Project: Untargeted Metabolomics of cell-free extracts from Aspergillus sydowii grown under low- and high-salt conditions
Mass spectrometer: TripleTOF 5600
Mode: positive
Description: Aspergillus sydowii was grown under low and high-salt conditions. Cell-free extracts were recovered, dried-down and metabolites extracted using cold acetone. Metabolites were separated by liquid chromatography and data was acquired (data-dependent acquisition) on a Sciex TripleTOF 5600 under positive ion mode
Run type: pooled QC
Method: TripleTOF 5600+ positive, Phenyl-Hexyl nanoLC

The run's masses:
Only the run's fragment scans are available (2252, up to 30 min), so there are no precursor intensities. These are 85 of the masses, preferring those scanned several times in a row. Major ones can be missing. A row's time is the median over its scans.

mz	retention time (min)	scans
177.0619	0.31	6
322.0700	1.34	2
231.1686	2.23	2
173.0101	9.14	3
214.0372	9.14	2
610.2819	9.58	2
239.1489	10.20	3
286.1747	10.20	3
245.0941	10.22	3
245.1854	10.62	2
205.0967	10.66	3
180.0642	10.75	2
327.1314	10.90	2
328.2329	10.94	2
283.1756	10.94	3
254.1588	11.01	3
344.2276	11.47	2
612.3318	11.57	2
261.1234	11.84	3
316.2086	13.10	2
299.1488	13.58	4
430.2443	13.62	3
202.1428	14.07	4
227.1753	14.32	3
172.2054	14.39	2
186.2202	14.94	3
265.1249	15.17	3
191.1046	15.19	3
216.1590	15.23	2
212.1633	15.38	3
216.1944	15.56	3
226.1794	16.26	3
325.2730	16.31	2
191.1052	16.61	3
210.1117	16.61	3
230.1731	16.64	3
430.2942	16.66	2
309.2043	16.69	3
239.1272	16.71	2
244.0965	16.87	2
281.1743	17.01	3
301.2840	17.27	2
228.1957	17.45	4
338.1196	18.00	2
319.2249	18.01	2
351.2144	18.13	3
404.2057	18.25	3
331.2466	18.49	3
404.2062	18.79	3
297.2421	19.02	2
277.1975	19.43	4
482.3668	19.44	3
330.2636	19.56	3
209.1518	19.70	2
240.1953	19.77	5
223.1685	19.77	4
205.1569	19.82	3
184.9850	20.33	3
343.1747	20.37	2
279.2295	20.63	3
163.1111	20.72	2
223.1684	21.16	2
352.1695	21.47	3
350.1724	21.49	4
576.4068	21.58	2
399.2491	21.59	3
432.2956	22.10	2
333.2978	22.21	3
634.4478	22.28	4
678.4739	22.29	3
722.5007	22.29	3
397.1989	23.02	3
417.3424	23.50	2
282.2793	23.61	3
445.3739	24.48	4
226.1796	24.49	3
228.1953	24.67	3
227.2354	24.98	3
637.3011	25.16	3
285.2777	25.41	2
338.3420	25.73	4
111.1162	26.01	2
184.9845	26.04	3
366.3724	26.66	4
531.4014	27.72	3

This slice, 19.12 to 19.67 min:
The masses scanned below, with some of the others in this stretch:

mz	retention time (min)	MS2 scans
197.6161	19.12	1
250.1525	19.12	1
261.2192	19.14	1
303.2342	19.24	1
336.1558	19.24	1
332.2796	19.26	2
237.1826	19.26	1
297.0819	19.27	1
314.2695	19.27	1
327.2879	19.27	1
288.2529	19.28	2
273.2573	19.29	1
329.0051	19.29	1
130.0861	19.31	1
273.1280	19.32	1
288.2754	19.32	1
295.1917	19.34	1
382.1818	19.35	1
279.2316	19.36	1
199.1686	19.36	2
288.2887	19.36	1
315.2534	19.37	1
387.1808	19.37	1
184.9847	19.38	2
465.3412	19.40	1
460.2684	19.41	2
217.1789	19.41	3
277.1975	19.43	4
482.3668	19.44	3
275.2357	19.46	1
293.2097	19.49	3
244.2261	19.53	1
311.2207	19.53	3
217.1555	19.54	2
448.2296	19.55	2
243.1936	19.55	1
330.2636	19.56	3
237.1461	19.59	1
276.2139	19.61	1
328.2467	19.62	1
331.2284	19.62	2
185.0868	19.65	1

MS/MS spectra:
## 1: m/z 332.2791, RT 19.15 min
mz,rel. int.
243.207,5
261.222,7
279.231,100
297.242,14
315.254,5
Likely formula C18H34O4 ([M+NH4]+, ion C18H38NO4+).
Peaks: 261.222: C18H29O+; 279.231: C18H31O2+; 297.242: C18H33O3+; 315.254: C18H35O4+

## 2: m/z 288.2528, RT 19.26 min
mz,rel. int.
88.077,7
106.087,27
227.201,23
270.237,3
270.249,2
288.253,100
Lauryl diethanolamide, CCCCCCCCCCCC(=O)N(CCO)CCO or a close isomer (C16H33NO3, [M+H]+). Class: Fatty Acyls.
Peaks: 88.077: C4H10NO+; 106.087: C4H12NO2+; 227.201: C14H27O2+; 288.253: precursor
Ranked candidates for C16H33NO3 [M+H]+: Lauryl diethanolamide, CCCCCCCCCCCC(=O)N(CCO)CCO 0.16; not listed 0.84

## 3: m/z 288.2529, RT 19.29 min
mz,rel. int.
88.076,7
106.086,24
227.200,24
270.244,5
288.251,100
Lauryl diethanolamide, CCCCCCCCCCCC(=O)N(CCO)CCO or a close isomer (C16H33NO3, [M+H]+). Class: Fatty Acyls.
Peaks: 88.076: C4H10NO+; 106.086: C4H12NO2+; 227.200: C14H27O2+; 270.244: C16H32NO2+; 288.251: precursor
Ranked candidates for C16H33NO3 [M+H]+: Lauryl diethanolamide, CCCCCCCCCCCC(=O)N(CCO)CCO 0.16; not listed 0.84

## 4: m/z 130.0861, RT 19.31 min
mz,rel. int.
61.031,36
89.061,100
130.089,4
Ion formula C6H12NO2+; adduct and structure open.
Peaks: 89.061: C4H9O2+

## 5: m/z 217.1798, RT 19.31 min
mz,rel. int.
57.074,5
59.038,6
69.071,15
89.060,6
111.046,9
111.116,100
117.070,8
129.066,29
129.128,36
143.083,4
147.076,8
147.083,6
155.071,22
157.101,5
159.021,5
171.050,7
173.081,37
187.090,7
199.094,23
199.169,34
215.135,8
Likely formula C12H24O3 ([M+H]+, ion C12H25O3+).
Peaks: 69.071: C5H9+; 111.116: C8H15+; 129.128: C8H17O+; 199.169: C12H23O2+
Ranked candidates for C12H24O3 [M+H]+: CC(C)C(=O)OCC(C)(C)C(O)C(C)C 0.19; 3-hydroxy-2,4,4-trimethylpentyl 2-methylpropanoate, CC(C)C(=O)OCC(C)C(O)C(C)(C)C 0.03; Propanoic acid, 2-methyl-, 2-ethyl-3-hydroxyhexyl ester, CCCC(O)C(CC)COC(=O)C(C)C 0.03; not listed 0.75

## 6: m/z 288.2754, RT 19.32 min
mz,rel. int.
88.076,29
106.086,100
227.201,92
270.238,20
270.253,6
Fragments with one fitting formula: 88.076 C4H10NO+.

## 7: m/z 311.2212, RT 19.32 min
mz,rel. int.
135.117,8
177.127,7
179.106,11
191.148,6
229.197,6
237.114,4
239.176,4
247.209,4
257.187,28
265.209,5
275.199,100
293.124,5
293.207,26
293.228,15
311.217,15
Likely formula C18H30O4 ([M+H]+, ion C18H31O4+).
Peaks: 135.117: C10H15+; 177.127: C12H17O+; 179.106: C11H15O2+; 229.197: C17H25+; 275.199: C18H27O2+

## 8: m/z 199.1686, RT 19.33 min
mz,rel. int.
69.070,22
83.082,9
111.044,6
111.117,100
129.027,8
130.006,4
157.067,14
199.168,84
Ion formula C12H23O2+; adduct and structure open.
Peaks: 69.070: C5H9+; 111.117: C8H15+; 199.168: precursor

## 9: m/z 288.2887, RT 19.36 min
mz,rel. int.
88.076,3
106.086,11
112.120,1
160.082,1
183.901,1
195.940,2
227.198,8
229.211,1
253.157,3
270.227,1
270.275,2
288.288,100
Best ion formula, uncertain: C17H38NO2+. Another ion of the same compound would help confirm this.

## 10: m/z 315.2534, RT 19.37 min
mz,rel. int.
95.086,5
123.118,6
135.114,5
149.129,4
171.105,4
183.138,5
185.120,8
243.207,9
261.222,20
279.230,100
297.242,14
Ion formula C18H35O4+; adduct and structure open.
Peaks: 95.086: C7H11+; 123.118: C9H15+; 183.138: C11H19O2+; 261.222: C18H29O+; 279.230: C18H31O2+; 297.242: C18H33O3+

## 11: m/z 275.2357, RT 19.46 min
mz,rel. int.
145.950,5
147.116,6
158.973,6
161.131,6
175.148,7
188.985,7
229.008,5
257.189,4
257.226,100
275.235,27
Likely formula C19H30O ([M+H]+, ion C19H31O+).
Peaks: 147.116: C11H15+; 175.148: C13H19+; 257.226: C19H29+; 275.235: precursor

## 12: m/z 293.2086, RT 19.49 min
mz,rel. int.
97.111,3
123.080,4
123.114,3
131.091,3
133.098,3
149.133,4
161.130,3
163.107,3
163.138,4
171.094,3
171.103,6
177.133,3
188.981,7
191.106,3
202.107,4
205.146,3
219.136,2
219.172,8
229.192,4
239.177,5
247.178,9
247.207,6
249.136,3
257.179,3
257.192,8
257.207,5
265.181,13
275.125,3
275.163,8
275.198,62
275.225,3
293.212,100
Best ion formula, uncertain: C18H29O3+.

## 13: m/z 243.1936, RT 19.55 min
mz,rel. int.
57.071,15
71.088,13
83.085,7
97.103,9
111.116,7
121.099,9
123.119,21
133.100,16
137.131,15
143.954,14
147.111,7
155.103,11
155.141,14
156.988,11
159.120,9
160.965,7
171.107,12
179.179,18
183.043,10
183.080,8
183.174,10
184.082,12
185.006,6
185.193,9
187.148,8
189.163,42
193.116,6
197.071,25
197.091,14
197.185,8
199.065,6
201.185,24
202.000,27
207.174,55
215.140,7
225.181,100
Neutral losses: 2 H2O to 207.174, C2H2O to 201.185, 3 H2O to 189.163, CH2O2 + H2O to 179.179. Fragments with one fitting formula: 111.116 C8H15+, 83.085 C6H11+.

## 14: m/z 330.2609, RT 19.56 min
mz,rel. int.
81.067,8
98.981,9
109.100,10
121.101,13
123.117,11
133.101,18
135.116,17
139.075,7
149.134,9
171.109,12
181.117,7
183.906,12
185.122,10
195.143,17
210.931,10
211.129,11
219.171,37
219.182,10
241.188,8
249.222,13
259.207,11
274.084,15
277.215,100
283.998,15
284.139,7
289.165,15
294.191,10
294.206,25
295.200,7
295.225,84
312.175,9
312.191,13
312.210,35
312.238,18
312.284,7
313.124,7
Likely formula C18H32O4 ([M+NH4]+, ion C18H36NO4+). A better scan would help confirm this.
Peaks: 121.101: C9H13+; 123.117: C9H15+; 133.101: C10H13+; 135.116: C10H15+; 139.075: C8H11O2+; 149.134: C11H17+; 249.222: C17H29O+; 259.207: C18H27O+; 277.215: C18H29O2+; 295.225: C18H31O3+

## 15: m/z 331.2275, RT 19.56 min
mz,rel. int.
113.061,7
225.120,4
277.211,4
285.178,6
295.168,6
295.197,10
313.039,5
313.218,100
Best ion formula, uncertain: C21H31O3+.
Peaks: 313.218: C21H29O2+

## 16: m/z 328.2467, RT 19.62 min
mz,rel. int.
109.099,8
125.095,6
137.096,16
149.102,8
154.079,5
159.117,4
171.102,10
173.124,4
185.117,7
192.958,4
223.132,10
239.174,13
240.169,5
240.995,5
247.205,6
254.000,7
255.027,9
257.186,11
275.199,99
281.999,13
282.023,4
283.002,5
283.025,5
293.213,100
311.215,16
Ion formula C18H34NO4+; adduct and structure open.
Peaks: 125.095: C8H13O+; 137.096: C9H13O+; 159.117: C12H15+; 171.102: C9H15O3+; 185.117: C10H17O3+; 247.205: C17H27O+; 275.199: C18H27O2+; 293.213: C18H29O3+

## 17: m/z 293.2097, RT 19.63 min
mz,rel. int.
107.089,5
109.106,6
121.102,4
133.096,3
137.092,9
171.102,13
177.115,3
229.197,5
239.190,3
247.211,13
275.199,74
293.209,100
Likely formula C18H28O3 ([M+H]+, ion C18H29O3+).
Peaks: 121.102: C9H13+; 171.102: C9H15O3+; 229.197: C17H25+; 275.199: C18H27O2+; 293.209: precursor

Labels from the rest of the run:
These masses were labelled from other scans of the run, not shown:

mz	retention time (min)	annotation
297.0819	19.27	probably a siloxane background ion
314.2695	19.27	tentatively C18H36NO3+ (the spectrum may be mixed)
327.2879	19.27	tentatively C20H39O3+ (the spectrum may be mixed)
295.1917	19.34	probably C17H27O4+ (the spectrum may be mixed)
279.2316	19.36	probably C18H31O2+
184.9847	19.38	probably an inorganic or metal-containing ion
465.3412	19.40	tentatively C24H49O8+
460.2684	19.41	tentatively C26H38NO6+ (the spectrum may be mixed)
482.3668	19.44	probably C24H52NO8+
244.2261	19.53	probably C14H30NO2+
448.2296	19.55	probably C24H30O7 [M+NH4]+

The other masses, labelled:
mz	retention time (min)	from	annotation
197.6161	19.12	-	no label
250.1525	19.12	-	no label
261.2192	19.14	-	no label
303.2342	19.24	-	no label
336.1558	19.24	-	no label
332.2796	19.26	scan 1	probably C18H34O4 [M+NH4]+
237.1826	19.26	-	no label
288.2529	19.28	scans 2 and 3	Lauryl diethanolamide or an isomer, C16H33NO3 [M+H]+, usually a lab contaminant
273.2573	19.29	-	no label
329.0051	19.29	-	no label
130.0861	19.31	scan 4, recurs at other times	C6H12NO2+ (perhaps background, or a peak's tail)
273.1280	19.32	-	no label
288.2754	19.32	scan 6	no label
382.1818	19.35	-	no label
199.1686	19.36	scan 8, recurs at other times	C12H23O2+ (perhaps background, or a peak's tail)
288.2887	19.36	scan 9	tentatively C17H38NO2+
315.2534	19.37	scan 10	C18H35O4+
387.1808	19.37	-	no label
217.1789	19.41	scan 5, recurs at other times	probably C12H24O3 [M+H]+ (perhaps background, or a peak's tail)
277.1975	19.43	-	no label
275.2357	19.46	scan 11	probably C19H30O [M+H]+
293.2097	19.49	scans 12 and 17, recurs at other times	probably C18H28O3 [M+H]+ (perhaps background, or a peak's tail)
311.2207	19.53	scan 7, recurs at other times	probably C18H30O4 [M+H]+ (perhaps background, or a peak's tail)
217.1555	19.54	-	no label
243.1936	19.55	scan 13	no label
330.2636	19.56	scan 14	probably C18H32O4 [M+NH4]+
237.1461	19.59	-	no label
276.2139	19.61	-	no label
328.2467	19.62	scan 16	C18H34NO4+
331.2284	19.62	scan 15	tentatively C21H31O3+
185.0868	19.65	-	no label